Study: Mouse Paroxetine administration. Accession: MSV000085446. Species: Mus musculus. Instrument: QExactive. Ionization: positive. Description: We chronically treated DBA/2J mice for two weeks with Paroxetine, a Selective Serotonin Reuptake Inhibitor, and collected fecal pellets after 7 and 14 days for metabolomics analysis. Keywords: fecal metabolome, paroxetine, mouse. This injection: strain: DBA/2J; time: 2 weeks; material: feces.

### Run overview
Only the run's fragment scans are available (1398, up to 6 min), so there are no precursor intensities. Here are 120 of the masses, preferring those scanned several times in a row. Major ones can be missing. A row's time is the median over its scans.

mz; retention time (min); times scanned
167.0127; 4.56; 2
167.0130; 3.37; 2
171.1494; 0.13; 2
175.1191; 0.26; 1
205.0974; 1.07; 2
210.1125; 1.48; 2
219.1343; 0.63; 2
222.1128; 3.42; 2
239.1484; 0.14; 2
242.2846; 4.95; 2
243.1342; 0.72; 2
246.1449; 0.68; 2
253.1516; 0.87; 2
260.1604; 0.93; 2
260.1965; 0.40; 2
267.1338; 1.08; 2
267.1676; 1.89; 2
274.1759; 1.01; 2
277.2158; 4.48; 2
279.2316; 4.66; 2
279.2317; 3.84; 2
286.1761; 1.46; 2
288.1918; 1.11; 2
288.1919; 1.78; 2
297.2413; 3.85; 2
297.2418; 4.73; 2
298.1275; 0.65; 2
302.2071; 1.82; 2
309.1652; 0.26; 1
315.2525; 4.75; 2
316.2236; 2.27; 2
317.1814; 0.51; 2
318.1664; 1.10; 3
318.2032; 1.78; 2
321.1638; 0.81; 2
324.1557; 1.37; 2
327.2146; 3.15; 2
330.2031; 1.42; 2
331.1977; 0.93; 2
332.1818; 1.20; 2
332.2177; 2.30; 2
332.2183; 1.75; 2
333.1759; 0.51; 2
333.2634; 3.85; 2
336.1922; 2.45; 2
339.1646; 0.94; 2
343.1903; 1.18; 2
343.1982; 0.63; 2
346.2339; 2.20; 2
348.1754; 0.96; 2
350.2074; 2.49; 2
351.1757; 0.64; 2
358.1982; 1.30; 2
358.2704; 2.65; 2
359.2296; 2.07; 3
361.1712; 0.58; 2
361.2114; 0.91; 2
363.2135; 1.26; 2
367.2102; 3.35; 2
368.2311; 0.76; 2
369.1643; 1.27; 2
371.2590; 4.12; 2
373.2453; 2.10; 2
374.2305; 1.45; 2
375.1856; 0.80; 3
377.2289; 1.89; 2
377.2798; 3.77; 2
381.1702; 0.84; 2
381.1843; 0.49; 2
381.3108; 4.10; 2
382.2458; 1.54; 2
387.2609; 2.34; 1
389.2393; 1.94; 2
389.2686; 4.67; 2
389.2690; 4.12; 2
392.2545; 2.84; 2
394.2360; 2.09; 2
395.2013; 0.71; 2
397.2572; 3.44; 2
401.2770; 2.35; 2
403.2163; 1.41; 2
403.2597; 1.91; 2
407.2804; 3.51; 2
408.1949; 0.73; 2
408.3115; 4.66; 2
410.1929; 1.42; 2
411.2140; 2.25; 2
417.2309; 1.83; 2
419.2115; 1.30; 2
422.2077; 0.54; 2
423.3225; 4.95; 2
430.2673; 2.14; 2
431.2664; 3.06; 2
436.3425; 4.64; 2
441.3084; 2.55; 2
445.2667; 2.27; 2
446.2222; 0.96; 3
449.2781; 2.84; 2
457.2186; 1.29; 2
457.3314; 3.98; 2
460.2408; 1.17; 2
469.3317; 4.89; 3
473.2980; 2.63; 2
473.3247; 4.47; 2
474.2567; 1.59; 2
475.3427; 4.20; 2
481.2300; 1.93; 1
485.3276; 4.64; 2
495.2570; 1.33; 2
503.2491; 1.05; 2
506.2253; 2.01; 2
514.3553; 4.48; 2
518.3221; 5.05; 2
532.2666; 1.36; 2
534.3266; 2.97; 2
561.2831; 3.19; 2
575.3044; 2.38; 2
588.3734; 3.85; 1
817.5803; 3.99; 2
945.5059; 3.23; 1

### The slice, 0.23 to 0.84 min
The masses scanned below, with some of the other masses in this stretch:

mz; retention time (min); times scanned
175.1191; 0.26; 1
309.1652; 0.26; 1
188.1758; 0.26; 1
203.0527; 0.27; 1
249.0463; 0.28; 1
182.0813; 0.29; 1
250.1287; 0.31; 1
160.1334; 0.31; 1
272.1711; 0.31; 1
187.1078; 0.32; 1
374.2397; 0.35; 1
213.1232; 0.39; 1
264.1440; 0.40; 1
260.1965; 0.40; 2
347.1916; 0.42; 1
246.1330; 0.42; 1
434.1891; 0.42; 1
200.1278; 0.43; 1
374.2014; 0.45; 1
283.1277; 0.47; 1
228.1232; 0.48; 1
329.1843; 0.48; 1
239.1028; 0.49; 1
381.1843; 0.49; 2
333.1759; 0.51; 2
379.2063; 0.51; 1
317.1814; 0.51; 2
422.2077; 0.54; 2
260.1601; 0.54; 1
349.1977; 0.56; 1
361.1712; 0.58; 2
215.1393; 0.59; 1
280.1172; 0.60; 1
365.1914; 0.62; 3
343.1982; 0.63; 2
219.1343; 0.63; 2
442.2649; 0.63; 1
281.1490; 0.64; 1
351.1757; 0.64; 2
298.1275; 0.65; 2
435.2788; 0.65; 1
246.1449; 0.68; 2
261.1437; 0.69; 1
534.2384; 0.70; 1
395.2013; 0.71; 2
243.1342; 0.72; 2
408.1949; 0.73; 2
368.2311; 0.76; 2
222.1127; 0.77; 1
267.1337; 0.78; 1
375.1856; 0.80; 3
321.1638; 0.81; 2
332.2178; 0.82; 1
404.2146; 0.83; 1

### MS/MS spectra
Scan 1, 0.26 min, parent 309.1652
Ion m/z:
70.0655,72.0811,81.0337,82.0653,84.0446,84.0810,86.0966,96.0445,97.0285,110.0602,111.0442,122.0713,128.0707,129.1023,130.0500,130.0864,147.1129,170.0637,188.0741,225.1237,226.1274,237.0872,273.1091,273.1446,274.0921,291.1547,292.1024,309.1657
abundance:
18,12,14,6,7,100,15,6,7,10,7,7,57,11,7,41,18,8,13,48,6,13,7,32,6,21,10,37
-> C12H24N2O7, [M+H]+: fructosyl-lysine or an isomer (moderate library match). NC(CCCCNCC(=O)C(O)C(O)C(O)CO)C(=O)O. Belongs to Carboxylic acids and derivatives.
Peak assignments: 81.0337: C5H5O+; 82.0653: C5H8N+; 84.0810: C5H10N+; 86.0966: C5H12N+; 96.0445: C5H6NO+; 110.0602: C6H8NO+; 111.0442: C6H7O2+; 128.0707: C6H10NO2+ (C6H15NO5 lost); 130.0864: C6H12NO2+ (C6H13NO5 lost); 147.1129: C6H15N2O2+ (C6H10O5 lost); 225.1237: C11H17N2O3+; 273.1446: C12H21N2O5+ (2 H2O lost); 291.1547: C12H23N2O6+ (H2O lost); 309.1657: C12H25N2O7+ (precursor)

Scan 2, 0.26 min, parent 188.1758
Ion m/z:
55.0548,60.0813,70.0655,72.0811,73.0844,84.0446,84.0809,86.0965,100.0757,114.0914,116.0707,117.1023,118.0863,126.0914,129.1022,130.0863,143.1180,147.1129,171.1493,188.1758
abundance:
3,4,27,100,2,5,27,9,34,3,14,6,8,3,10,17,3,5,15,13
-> N1-Acetylspermidine, C9H21N3O, [M+H]+, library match (level 2). SMILES C(N)CCCNCCCNC(C)=O. Class: Organic acids and derivatives > Carboximidic acids and derivatives.
Peak assignments: 60.0813: C3H10N+ (C6H12N2O lost); 70.0655: C4H8N+ (C5H14N2O lost); 72.0811: C4H10N+ from *CCCCN; 84.0446: C4H6NO+; 84.0809: C5H10N+ (C4H12N2O lost); 86.0965: C5H12N+ (C4H10N2O lost); 100.0757: C5H10NO+ from *CCCNC(C)=O; 114.0914: C6H12NO+ (C3H10N2 lost); 117.1023: C5H13N2O+ from *NCCCNC(C)=O; 171.1493: C9H19N2O+ (NH3 lost); 188.1758: C9H22N3O+ (precursor)

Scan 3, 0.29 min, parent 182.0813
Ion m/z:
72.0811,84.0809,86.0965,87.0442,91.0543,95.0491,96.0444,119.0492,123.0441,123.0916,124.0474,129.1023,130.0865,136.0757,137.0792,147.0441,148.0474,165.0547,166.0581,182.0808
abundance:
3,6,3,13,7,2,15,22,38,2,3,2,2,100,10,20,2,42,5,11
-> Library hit: Tyrosine; C9H11NO3; [M+H]+; NC(Cc1ccc(O)cc1)C(=O)O. (Organic acids and derivatives / Carboxylic acids and derivatives).
Peak assignments: 91.0543: C7H7+ (C2H5NO3 lost); 95.0491: C6H7O+ (C3H5NO2 lost); 119.0492: C8H7O+ (CH5NO2 lost); 123.0441: C7H7O2+ (C2H5NO lost); 136.0757: C8H10NO+ (CH2O2 lost); 147.0441: C9H7O2+ (H2O + NH3 lost); 165.0547: C9H9O3+ (NH3 lost); 182.0808: C9H12NO3+ (precursor)

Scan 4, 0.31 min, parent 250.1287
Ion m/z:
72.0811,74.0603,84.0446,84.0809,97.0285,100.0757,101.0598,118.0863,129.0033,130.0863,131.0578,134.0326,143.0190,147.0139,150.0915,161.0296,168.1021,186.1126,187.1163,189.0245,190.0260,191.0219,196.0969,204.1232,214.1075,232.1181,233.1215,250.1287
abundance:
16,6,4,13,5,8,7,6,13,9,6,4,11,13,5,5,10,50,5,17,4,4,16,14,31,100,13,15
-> C10H20NO6+; most likely C10H19NO6 as [M+H]+. No structure assigned. Confidence 0.95. Class: Carboxylic acids and derivatives.
Peak assignments: 72.0811: C4H10N+ (C6H10O6 lost); 74.0603: C3H8NO+ (C7H12O5 lost); 84.0446: C4H6NO+ (C6H14O5 lost); 84.0809: C5H10N+ (C5H10O6 lost); 97.0285: C5H5O2+; 100.0757: C5H10NO+ (C5H10O5 lost); 101.0598: C5H9O2+ (C5H11NO4 lost); 118.0863: C5H12NO2+ (C5H8O4 lost); 130.0863: C6H12NO2+ (C4H8O4 lost); 150.0915: C9H12NO+; 168.1021: C9H14NO2+; 186.1126: C9H16NO3+ (CH2O2 + H2O lost); 196.0969: C10H14NO3+ (3 H2O lost); 204.1232: C9H18NO4+ (CH2O2 lost); 214.1075: C10H16NO4+ (2 H2O lost); 232.1181: C10H18NO5+ (H2O lost); 250.1287: C10H20NO6+ (precursor)
Structure candidates for C10H19NO6 [M+H]+, most likely first: CC(C)C(NCC1(O)OCC(O)C1O)C(=O)O (in silico), p=14%; CC(C)C(NCC(=O)C(O)C(O)CO)C(=O)O, p=13%; O=C(O)CCCCNCC1(O)OCC(O)C1O, p=4%; none of these, p=69%

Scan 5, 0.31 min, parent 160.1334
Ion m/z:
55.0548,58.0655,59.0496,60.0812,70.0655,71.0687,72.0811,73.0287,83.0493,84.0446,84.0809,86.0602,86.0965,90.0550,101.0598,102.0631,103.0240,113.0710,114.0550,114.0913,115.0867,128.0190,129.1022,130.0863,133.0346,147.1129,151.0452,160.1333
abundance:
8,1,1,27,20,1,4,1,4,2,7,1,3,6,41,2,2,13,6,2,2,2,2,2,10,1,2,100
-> Composition C8H18NO2+; not identified further. Confidence 1.00.
Peak assignments: 55.0548: C4H7+ (C4H11NO2 lost); 60.0812: C3H10N+ (C5H8O2 lost); 70.0655: C4H8N+ (C4H10O2 lost); 72.0811: C4H10N+ (C4H8O2 lost); 83.0493: C5H7O+; 84.0446: C4H6NO+; 84.0809: C5H10N+ (C3H8O2 lost); 86.0965: C5H12N+ (C3H6O2 lost); 90.0550: C3H8NO2+ (C5H10 lost); 101.0598: C5H9O2+ (C3H9N lost); 130.0863: C6H12NO2+ (C2H6 lost); 160.1333: C8H18NO2+ (precursor)

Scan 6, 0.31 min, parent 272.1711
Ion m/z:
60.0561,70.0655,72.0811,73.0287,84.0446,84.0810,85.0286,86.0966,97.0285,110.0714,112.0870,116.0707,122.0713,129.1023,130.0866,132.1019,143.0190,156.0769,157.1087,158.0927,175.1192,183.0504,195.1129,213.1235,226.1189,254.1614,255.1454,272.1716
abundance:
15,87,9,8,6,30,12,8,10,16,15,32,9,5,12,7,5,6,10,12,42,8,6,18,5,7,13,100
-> C11H21N5O3, [M+H]+: Prolylarginine or an isomer (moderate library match). N=C(N)NCCCC(NC(=O)C1CCCN1)C(=O)O. Class: Organic acids and derivatives > Carboxylic acids and derivatives.
Peak assignments: 70.0655: C4H8N+; 72.0811: C4H10N+; 84.0446: C4H6NO+ (C7H16N4O2 lost); 84.0810: C5H10N+ (C6H12N4O3 lost); 110.0714: C5H8N3+ (C6H14N2O3 lost); 112.0870: C5H10N3+ (C6H12N2O3 lost); 116.0707: C5H10NO2+ (C6H12N4O lost); 130.0866: C6H12NO2+ (C5H10N4O lost); 156.0769: C6H10N3O2+ (C5H12N2O lost); 157.1087: C6H13N4O+ (C5H9NO2 lost); 158.0927: C6H12N3O2+ (C5H10N2O lost); 175.1192: C6H15N4O2+ (C5H7NO lost); 195.1129: C10H15N2O2+ (CH7N3O lost); 213.1235: C10H17N2O3+ (CH5N3 lost); 226.1189: C10H16N3O3+ (CH6N2 lost); 254.1614: C11H20N5O2+ (H2O lost); 255.1454: C11H19N4O3+ (NH3 lost); 272.1716: C11H22N5O3+ (precursor)

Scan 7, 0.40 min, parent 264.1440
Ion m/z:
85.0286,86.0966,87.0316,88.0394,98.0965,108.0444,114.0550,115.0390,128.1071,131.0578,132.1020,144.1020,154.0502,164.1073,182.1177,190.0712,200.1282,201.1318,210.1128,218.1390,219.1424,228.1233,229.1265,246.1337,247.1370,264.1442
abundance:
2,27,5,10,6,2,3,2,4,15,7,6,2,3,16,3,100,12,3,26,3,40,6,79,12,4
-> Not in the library, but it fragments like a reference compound (CC(C)CC(NC(C=O)C(O)C(O)C(O)CO)C(=O)O) offset by -30.0106 = -CH2O. (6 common, 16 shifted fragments) Formula C11H21NO6, [M+H]+. The scaffold is a hypothesis.
Peak assignments: 85.0286: C4H5O2+ (C7H17NO4 lost); 86.0966: C5H12N+ (C6H10O6 lost); 88.0394: C3H6NO2+ (C8H16O4 lost); 98.0965: C6H12N+ (C5H10O6 lost); 114.0550: C5H8NO2+ (C6H14O4 lost); 128.1071: C7H14NO+ (C4H8O5 lost); 132.1020: C6H14NO2+ (C5H8O4 lost); 144.1020: C7H14NO2+ (C4H8O4 lost); 164.1073: C10H14NO+; 182.1177: C10H16NO2+; 190.0712: C7H12NO5+ (C4H10O lost); 200.1282: C10H18NO3+ (CH2O2 + H2O lost); 210.1128: C11H16NO3+ (3 H2O lost); 218.1390: C10H20NO4+ (CH2O2 lost); 228.1233: C11H18NO4+ (2 H2O lost); 246.1337: C11H20NO5+ (H2O lost); 264.1442: C11H22NO6+ (precursor)

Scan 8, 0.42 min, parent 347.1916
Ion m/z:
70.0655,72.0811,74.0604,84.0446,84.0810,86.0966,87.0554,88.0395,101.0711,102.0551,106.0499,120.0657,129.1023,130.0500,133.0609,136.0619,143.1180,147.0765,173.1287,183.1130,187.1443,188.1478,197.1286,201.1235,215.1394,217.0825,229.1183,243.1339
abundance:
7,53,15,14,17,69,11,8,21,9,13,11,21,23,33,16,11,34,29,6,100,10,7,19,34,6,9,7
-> C14H27N4O6+; most likely C14H26N4O6 as [M+H]+. No structure assigned. Confidence 0.98.
Peak assignments: 70.0655: C4H8N+; 72.0811: C4H10N+; 74.0604: C3H8NO+; 84.0446: C4H6NO+; 84.0810: C5H10N+; 86.0966: C5H12N+; 87.0554: C3H7N2O+; 88.0395: C3H6NO2+; 101.0711: C4H9N2O+; 102.0551: C4H8NO2+; 106.0499: C3H8NO3+; 130.0500: C5H8NO3+; 133.0609: C4H9N2O3+; 143.1180: C7H15N2O+; 147.0765: C5H11N2O3+; 173.1287: C8H17N2O2+ (C6H10N2O4 lost); 183.1130: C9H15N2O2+ (C5H12N2O4 lost); 187.1443: C9H19N2O2+ (C5H8N2O4 lost); 197.1286: C10H17N2O2+ (C4H10N2O4 lost); 201.1235: C9H17N2O3+ (C5H10N2O3 lost); 215.1394: C10H19N2O3+ (C4H8N2O3 lost); 217.0825: C8H13N2O5+ (C6H14N2O lost); 229.1183: C10H17N2O4+ (C4H10N2O2 lost); 243.1339: C11H19N2O4+ (C3H8N2O2 lost)

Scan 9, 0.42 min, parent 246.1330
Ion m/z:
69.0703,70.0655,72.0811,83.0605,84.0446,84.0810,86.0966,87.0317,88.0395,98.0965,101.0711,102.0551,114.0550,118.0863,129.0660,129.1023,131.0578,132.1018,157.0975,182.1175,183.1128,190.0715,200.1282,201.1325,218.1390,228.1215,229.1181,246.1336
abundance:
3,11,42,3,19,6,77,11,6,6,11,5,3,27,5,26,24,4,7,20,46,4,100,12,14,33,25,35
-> Appears at about the same time as scan 7, and the two masses fit one molecule, C11H21NO6, as [M+H]+ there and [M+H-H2O]+ here. That would make the ion C11H20NO5+.
Peak assignments: 70.0655: C4H8N+ (C7H12O5 lost); 72.0811: C4H10N+ (C7H10O5 lost); 84.0446: C4H6NO+ (C7H14O4 lost); 84.0810: C5H10N+ (C6H10O5 lost); 86.0966: C5H12N+ (C6H8O5 lost); 88.0395: C3H6NO2+ (C8H14O3 lost); 98.0965: C6H12N+ (C5H8O5 lost); 102.0551: C4H8NO2+ (C7H12O3 lost); 118.0863: C5H12NO2+ (C6H8O3 lost); 182.1175: C10H16NO2+ (CH2O2 + H2O lost); 190.0715: C7H12NO5+ (C4H8 lost); 200.1282: C10H18NO3+ (CH2O2 lost); 218.1390: C10H20NO4+ (CO lost); 246.1336: C11H20NO5+ (precursor)

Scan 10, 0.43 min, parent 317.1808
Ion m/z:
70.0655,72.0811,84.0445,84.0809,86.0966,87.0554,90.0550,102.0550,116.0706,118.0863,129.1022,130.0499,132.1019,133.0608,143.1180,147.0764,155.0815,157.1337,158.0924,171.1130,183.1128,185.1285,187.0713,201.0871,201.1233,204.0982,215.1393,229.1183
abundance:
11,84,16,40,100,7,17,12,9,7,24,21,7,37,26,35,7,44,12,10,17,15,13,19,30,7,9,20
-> C13H25N4O5+; most likely C13H24N4O5 as [M+H]+. No structure assigned. Confidence 0.98.
Peak assignments: 70.0655: C4H8N+; 72.0811: C4H10N+; 84.0445: C4H6NO+; 84.0809: C5H10N+; 86.0966: C5H12N+; 87.0554: C3H7N2O+; 90.0550: C3H8NO2+; 102.0550: C4H8NO2+; 116.0706: C5H10NO2+; 118.0863: C5H12NO2+ (C8H13N3O3 lost); 130.0499: C5H8NO3+ (C8H17N3O2 lost); 132.1019: C6H14NO2+ (C7H11N3O3 lost); 133.0608: C4H9N2O3+ (C9H16N2O2 lost); 143.1180: C7H15N2O+ (C6H10N2O4 lost); 147.0764: C5H11N2O3+ (C8H14N2O2 lost); 155.0815: C7H11N2O2+ (C6H14N2O3 lost); 157.1337: C8H17N2O+ (C5H8N2O4 lost); 158.0924: C6H12N3O2+ (C7H13NO3 lost); 171.1130: C8H15N2O2+ (C5H10N2O3 lost); 183.1128: C9H15N2O2+ (C4H10N2O3 lost); 185.1285: C9H17N2O2+ (C4H8N2O3 lost); 187.0713: C7H11N2O4+ (C6H14N2O lost); 201.0871: C8H13N2O4+ (C5H12N2O lost); 201.1233: C9H17N2O3+ (C4H8N2O2 lost); 204.0982: C7H14N3O4+ (C6H11NO lost); 215.1393: C10H19N2O3+ (C3H6N2O2 lost); 229.1183: C10H17N2O4+ (C3H8N2O lost)

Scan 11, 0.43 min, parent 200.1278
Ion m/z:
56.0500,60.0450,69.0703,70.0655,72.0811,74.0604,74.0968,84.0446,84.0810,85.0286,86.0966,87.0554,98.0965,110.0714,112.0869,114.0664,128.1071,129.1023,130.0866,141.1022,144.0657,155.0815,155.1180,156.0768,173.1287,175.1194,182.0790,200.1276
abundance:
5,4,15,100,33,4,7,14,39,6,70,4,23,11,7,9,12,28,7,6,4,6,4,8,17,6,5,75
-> Composition C10H18NO3+; not identified further. Confidence 0.98.
Peak assignments: 56.0500: C3H6N+ (C7H12O3 lost); 60.0450: C2H6NO+ (C8H12O2 lost); 69.0703: C5H9+ (C5H9NO3 lost); 70.0655: C4H8N+ (C6H10O3 lost); 72.0811: C4H10N+ (C6H8O3 lost); 74.0604: C3H8NO+ (C7H10O2 lost); 74.0968: C4H12N+ (C6H6O3 lost); 84.0446: C4H6NO+ (C6H12O2 lost); 84.0810: C5H10N+ (C5H8O3 lost); 85.0286: C4H5O2+ (C6H13NO lost); 86.0966: C5H12N+ (C5H6O3 lost); 98.0965: C6H12N+ (C4H6O3 lost); 128.1071: C7H14NO+ (C3H4O2 lost); 130.0866: C6H12NO2+ (C4H6O lost); 144.0657: C6H10NO3+ (C4H8 lost); 200.1276: C10H18NO3+ (precursor)

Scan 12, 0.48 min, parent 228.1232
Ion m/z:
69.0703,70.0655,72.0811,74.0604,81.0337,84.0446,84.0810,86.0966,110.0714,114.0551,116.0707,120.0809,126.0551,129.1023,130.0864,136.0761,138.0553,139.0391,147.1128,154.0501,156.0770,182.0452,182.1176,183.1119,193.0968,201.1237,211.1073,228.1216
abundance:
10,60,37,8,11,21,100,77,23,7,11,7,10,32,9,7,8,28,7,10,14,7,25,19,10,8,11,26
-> Best ion formula, uncertain: C11H18NO4+. Confidence 0.59.
Peak assignments: 69.0703: C5H9+ (C6H9NO4 lost); 70.0655: C4H8N+ (C7H10O4 lost); 72.0811: C4H10N+ (C7H8O4 lost); 74.0604: C3H8NO+ (C8H10O3 lost); 81.0337: C5H5O+ (C6H13NO3 lost); 84.0446: C4H6NO+ (C7H12O3 lost); 84.0810: C5H10N+ (C6H8O4 lost); 86.0966: C5H12N+ (C6H6O4 lost); 114.0551: C5H8NO2+ (C6H10O2 lost); 116.0707: C5H10NO2+ (C6H8O2 lost); 126.0551: C6H8NO2+ (C5H10O2 lost); 130.0864: C6H12NO2+ (C5H6O2 lost); 136.0761: C8H10NO+ (C3H8O3 lost); 138.0553: C7H8NO2+ (C4H10O2 lost); 139.0391: C7H7O3+ (C4H11NO lost); 154.0501: C7H8NO3+ (C4H10O lost); 182.1176: C10H16NO2+ (CH2O2 lost); 228.1216: C11H18NO4+ (precursor)

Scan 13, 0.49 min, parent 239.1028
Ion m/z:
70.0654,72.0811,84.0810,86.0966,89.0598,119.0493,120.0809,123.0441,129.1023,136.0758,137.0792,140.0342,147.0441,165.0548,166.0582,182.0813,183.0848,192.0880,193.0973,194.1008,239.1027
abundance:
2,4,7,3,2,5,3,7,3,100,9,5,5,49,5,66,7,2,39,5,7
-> Level 2: Gly-Tyr | C11H14N2O4 | [M+H]+ | C(=O)(CN)NC(Cc1ccc(O)cc1)C(=O)O. (Organic acids and derivatives / Carboxylic acids and derivatives).
Peak assignments: 70.0654: C4H8N+ (C7H7NO4 lost); 72.0811: C4H10N+ (C7H5NO4 lost); 84.0810: C5H10N+ (C6H5NO4 lost); 86.0966: C5H12N+ (C6H3NO4 lost); 119.0493: C8H7O+ (C3H8N2O3 lost); 123.0441: C7H7O2+ (C4H8N2O2 lost); 136.0758: C8H10NO+ tyrosine immonium; 140.0342: C6H6NO3+ (C5H9NO lost); 147.0441: C9H7O2+ (C2H8N2O2 lost); 165.0548: C9H9O3+ from *C(Cc1ccc(O)cc1)C(=O)O; 182.0813: C9H12NO3+ from *NC(Cc1ccc(O)cc1)C(=O)O; 193.0973: C10H13N2O2+ (CH2O2 lost); 239.1027: C11H15N2O4+ (precursor)

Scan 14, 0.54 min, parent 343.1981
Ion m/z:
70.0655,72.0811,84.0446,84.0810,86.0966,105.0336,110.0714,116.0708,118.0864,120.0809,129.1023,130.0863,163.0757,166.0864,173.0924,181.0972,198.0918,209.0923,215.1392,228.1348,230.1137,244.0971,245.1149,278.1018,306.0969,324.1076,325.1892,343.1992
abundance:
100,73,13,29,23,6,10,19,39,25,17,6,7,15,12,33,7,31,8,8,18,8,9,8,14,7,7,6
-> C15H27N4O5+; most likely C15H26N4O5 as [M+H]+. No structure assigned. Confidence 0.98.
Peak assignments: 70.0655: C4H8N+; 72.0811: C4H10N+; 84.0446: C4H6NO+; 84.0810: C5H10N+; 86.0966: C5H12N+; 105.0336: C7H5O+; 110.0714: C5H8N3+; 116.0708: C5H10NO2+; 118.0864: C5H12NO2+; 130.0863: C6H12NO2+; 163.0757: C10H11O2+ (C5H16N4O3 lost); 166.0864: C9H12NO2+ (C6H15N3O3 lost); 173.0924: C7H13N2O3+ (C8H14N2O2 lost); 181.0972: C9H13N2O2+ (C6H14N2O3 lost); 198.0918: C13H12NO+; 209.0923: C10H13N2O3+ (C5H14N2O2 lost); 215.1392: C10H19N2O3+ (C5H8N2O2 lost); 228.1348: C10H18N3O3+ (C5H9NO2 lost); 230.1137: C9H16N3O4+ (C6H11NO lost); 245.1149: C10H17N2O5+ (C5H10N2 lost); 325.1892: C15H25N4O4+ (H2O lost); 343.1992: C15H27N4O5+ (precursor)

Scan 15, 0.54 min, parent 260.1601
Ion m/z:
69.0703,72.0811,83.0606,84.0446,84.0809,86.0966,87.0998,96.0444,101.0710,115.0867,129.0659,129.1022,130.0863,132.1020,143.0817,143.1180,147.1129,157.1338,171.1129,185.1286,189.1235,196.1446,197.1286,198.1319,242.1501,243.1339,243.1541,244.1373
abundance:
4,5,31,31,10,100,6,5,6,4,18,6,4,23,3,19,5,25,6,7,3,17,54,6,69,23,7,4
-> C11H22N3O4+; most likely C11H21N3O4 as [M+H]+. No structure assigned. Confidence 0.98. Class: Carboxylic acids and derivatives.
Peak assignments: 69.0703: C5H9+ (C6H13N3O4 lost); 72.0811: C4H10N+ (C7H12N2O4 lost); 83.0606: C4H7N2+ (C7H15NO4 lost); 84.0446: C4H6NO+ (C7H16N2O3 lost); 84.0809: C5H10N+ (C6H12N2O4 lost); 86.0966: C5H12N+ (C6H10N2O4 lost); 96.0444: C5H6NO+ (C6H16N2O3 lost); 101.0710: C4H9N2O+ (C7H13NO3 lost); 115.0867: C5H11N2O+ (C6H11NO3 lost); 129.0659: C5H9N2O2+ (C6H13NO2 lost); 130.0863: C6H12NO2+ (C5H10N2O2 lost); 132.1020: C6H14NO2+ (C5H8N2O2 lost); 143.1180: C7H15N2O+ (C4H7NO3 lost); 147.1129: C6H15N2O2+ (C5H7NO2 lost); 157.1338: C8H17N2O+ (C3H5NO3 lost); 171.1129: C8H15N2O2+ (C3H7NO2 lost); 185.1286: C9H17N2O2+ (C2H5NO2 lost); 196.1446: C10H18N3O+ (CH2O2 + H2O lost); 197.1286: C10H17N2O2+ (CH5NO2 lost); 242.1501: C11H20N3O3+ (H2O lost); 243.1339: C11H19N2O4+ (NH3 lost)
Structure candidates for C11H21N3O4 [M+H]+, most likely first: Gln-Ile, CCC(C)C(NC(=O)C(N)CCC(N)=O)C(=O)O, p=10%; Gln-Leu, CC(C)CC(NC(=O)C(N)CCC(N)=O)C(=O)O, p=6%; none of these, p=84%

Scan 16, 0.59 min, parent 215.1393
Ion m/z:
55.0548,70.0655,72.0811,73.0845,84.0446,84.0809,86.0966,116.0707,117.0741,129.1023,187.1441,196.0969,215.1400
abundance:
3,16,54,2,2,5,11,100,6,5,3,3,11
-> C10H18N2O3, seen as [M+H]+. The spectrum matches Valylproline, C1CC(C(=O)O)N(C(=O)C(N)C(C)C)C1 (MSI level 2). Compound class: Organic acids and derivatives / Carboxylic acids and derivatives.
Peak assignments: 55.0548: C4H7+ (C6H12N2O3 lost); 70.0655: C4H8N+ pyrrolinium (proline/pyrrolidine immonium); 72.0811: C4H10N+ valine immonium; 84.0446: C4H6NO+ (C6H13NO2 lost); 84.0809: C5H10N+ (C5H9NO3 lost); 86.0966: C5H12N+ (C5H7NO3 lost); 116.0707: C5H10NO2+ from *N1CCCC1C(=O)O; 215.1400: C10H19N2O3+ (precursor)

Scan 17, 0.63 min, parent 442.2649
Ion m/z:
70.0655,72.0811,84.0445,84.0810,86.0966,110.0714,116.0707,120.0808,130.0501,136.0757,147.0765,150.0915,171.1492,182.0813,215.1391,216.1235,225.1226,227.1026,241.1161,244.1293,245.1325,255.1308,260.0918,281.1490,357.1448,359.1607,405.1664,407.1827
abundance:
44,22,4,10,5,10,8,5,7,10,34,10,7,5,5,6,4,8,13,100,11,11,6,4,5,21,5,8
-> C20H36N5O6+; most likely C20H35N5O6 as [M+H]+. No structure assigned. Confidence 1.00.
Peak assignments: 70.0655: C4H8N+; 72.0811: C4H10N+; 84.0445: C4H6NO+; 84.0810: C5H10N+; 86.0966: C5H12N+; 110.0714: C5H8N3+; 116.0707: C5H10NO2+; 130.0501: C5H8NO3+; 136.0757: C8H10NO+; 147.0765: C5H11N2O3+; 150.0915: C9H12NO+; 171.1492: C9H19N2O+; 182.0813: C9H12NO3+; 215.1391: C10H19N2O3+; 227.1026: C10H15N2O4+; 241.1161: C6H17N4O6+; 244.1293: C10H18N3O4+ (C10H18N2O2 lost); 255.1308: C7H19N4O6+ (C13H17N lost); 281.1490: C14H21N2O4+ (C6H15N3O2 lost)
Structure candidates for C20H35N5O6 [M+H]+, most likely first: CC(C)C(N)C(=O)NC(C(=O)N1CCCC1C(=O)NC(CCC(N)=O)C(=O)O)C(C)C (in silico), p=17%; none of these, p=83%

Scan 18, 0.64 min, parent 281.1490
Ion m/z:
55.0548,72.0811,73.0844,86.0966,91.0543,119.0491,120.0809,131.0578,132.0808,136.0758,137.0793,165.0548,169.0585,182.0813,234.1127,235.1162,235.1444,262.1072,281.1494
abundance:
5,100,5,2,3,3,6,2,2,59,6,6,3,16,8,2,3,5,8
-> Formula C14H20N2O4, ion [M+H]+. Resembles Val-Tyr (CC(C)C(N)C(=O)NC(Cc1ccc(O)cc1)C(=O)O) but not peak for peak; possibly an isomer. (Carboxylic acids and derivatives).
Peak assignments: 55.0548: C4H7+; 72.0811: C4H10N+; 91.0543: C7H7+ (C7H14N2O4 lost); 119.0491: C8H7O+ (C6H14N2O3 lost); 136.0758: C8H10NO+ (C6H11NO3 lost); 165.0548: C9H9O3+ (C5H12N2O lost); 182.0813: C9H12NO3+ (C5H9NO lost); 235.1444: C13H19N2O2+ (CH2O2 lost); 281.1494: C14H21N2O4+ (precursor)

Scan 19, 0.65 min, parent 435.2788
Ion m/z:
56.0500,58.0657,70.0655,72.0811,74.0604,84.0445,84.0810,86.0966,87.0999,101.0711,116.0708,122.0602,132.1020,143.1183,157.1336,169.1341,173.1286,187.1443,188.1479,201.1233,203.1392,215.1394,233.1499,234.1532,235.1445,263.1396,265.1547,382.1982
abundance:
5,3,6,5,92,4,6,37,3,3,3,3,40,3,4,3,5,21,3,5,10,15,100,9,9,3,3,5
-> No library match. Formula: undetermined. Low-mass fragments fit 86.0966 C5H12N+, 84.0810 C5H10N+, 74.0604 C3H8NO+, 70.0655 C4H8N+, 56.0500 C3H6N+.

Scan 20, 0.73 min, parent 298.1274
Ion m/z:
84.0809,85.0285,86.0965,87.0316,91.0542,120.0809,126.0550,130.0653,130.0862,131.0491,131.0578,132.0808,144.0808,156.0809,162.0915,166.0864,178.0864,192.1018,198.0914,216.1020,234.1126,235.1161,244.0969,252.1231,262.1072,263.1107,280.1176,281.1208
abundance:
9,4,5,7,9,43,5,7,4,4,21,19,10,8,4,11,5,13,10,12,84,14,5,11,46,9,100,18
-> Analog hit: a known compound | O=CC(NC(Cc1ccccc1)C(=O)O)C(O)C(O)C(O)CO | [M+H]+ | delta -30.0106 | -CH2O. (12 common, 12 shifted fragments) That gives C14H19NO6 ([M+H]+). The formula is firmer than the structure.
Peak assignments: 85.0285: C4H5O2+; 91.0542: C7H7+; 130.0653: C9H8N+ (C5H12O6 lost); 131.0491: C9H7O+ (C5H13NO5 lost); 132.0808: C9H10N+ (C5H10O6 lost); 144.0808: C10H10N+ (C4H10O6 lost); 156.0809: C11H10N+; 162.0915: C10H12NO+ (C4H8O5 lost); 166.0864: C9H12NO2+ (C5H8O4 lost); 178.0864: C10H12NO2+ (C4H8O4 lost); 192.1018: C11H14NO2+ (C3H6O4 lost); 198.0914: C13H12NO+; 216.1020: C13H14NO2+; 234.1126: C13H16NO3+ (CH2O2 + H2O lost); 244.0969: C14H14NO3+ (3 H2O lost); 252.1231: C13H18NO4+ (CH2O2 lost); 262.1072: C14H16NO4+ (2 H2O lost); 280.1176: C14H18NO5+ (H2O lost)

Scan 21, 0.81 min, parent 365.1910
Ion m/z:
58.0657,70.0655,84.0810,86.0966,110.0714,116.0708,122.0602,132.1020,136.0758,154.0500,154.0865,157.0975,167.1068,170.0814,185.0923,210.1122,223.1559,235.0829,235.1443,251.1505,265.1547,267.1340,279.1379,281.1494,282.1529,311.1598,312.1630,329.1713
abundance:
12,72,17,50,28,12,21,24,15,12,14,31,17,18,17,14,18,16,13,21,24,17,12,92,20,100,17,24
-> C15H29N2O8+; most likely C15H28N2O8 as [M+H]+. No structure assigned. Confidence 0.76.
Peak assignments: 58.0657: C3H8N+; 70.0655: C4H8N+; 84.0810: C5H10N+; 86.0966: C5H12N+; 116.0708: C5H10NO2+; 122.0602: C7H8NO+; 132.1020: C6H14NO2+; 136.0758: C8H10NO+; 154.0500: C7H8NO3+; 154.0865: C8H12NO2+; 157.0975: C7H13N2O2+; 167.1068: C10H15O2+ (C5H14N2O6 lost); 170.0814: C8H12NO3+ (C7H17NO5 lost); 185.0923: C8H13N2O3+ (C7H16O5 lost); 223.1559: C13H21NO2+•; 235.0829: C9H15O7+ (C6H14N2O lost); 235.1443: C13H19N2O2+; 251.1505: C11H23O6+ (C4H6N2O2 lost); 265.1547: C14H21N2O3+; 267.1340: C13H19N2O4+; 281.1494: C14H21N2O4+; 311.1598: C15H23N2O5+ (3 H2O lost); 329.1713: C15H25N2O6+ (2 H2O lost)

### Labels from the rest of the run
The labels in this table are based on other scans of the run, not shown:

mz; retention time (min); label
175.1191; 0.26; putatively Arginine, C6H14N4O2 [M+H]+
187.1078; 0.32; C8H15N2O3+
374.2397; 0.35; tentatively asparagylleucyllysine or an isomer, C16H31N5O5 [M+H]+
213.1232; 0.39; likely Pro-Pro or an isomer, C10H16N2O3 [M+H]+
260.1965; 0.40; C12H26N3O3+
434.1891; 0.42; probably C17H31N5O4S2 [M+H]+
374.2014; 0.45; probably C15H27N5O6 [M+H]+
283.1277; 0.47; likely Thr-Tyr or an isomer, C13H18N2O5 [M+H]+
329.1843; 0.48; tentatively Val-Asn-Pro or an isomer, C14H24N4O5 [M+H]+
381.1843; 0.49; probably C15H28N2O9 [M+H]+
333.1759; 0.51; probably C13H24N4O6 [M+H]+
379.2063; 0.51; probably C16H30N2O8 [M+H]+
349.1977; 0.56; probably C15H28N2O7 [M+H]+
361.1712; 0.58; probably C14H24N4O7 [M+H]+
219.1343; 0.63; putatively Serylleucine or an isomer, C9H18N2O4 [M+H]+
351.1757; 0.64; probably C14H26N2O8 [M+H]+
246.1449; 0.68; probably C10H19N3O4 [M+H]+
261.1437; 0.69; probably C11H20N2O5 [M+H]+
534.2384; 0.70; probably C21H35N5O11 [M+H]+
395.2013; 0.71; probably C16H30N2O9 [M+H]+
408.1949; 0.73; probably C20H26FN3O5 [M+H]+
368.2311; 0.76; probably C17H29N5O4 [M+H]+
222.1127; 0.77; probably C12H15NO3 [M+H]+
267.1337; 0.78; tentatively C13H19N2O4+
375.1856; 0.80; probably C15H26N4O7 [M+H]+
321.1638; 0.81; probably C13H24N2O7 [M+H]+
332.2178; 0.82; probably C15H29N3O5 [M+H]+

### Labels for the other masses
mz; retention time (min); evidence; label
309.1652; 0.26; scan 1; tentatively fructosyl-lysine or an isomer, C12H24N2O7 [M+H]+
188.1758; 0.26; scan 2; putatively N1-Acetylspermidine, C9H21N3O [M+H]+
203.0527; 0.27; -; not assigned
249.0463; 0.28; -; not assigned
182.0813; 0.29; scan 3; putatively Tyrosine, C9H11NO3 [M+H]+
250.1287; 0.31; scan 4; probably C10H19NO6 [M+H]+
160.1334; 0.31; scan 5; C8H18NO2+
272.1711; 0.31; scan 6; tentatively Prolylarginine or an isomer, C11H21N5O3 [M+H]+
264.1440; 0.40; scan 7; probably C11H21NO6 [M+H]+
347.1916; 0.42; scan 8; probably C14H26N4O6 [M+H]+
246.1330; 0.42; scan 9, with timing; probably [M+H-H2O]+ of the molecule that gives 264.1440 (C11H21NO6)
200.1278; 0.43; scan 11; C10H18NO3+
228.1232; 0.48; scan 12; tentatively C11H18NO4+
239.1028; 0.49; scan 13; putatively Gly-Tyr, C11H14N2O4 [M+H]+
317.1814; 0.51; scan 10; probably C13H24N4O5 [M+H]+
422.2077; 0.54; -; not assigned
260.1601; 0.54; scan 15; probably C11H21N3O4 [M+H]+
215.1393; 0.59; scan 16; putatively Valylproline, C10H18N2O3 [M+H]+
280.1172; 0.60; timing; probably [M+H-H2O]+ of the molecule that gives 298.1275 (C14H19NO6)
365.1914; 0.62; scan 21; probably C15H28N2O8 [M+H]+
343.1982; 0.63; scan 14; probably C15H26N4O5 [M+H]+
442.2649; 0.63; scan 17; probably C20H35N5O6 [M+H]+
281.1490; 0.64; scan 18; tentatively Val-Tyr or an isomer, C14H20N2O4 [M+H]+
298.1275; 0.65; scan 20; probably C14H19NO6 [M+H]+
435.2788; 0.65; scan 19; not assigned
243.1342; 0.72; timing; probably [M+H-H2O]+ of the molecule that gives 261.1437 (C11H20N2O5)
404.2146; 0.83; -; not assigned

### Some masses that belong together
- At 0.40 min, 2 masses probably come from one molecule, C11H21NO6: 264.1440 [M+H]+ and 246.1330 [M+H-H2O]+.
- At 0.65 min, 2 masses probably come from one molecule, C14H19NO6: 298.1275 [M+H]+ and 280.1172 [M+H-H2O]+.
- At 0.69 min, 2 masses probably come from one molecule, C11H20N2O5: 261.1437 [M+H]+ and 243.1342 [M+H-H2O]+.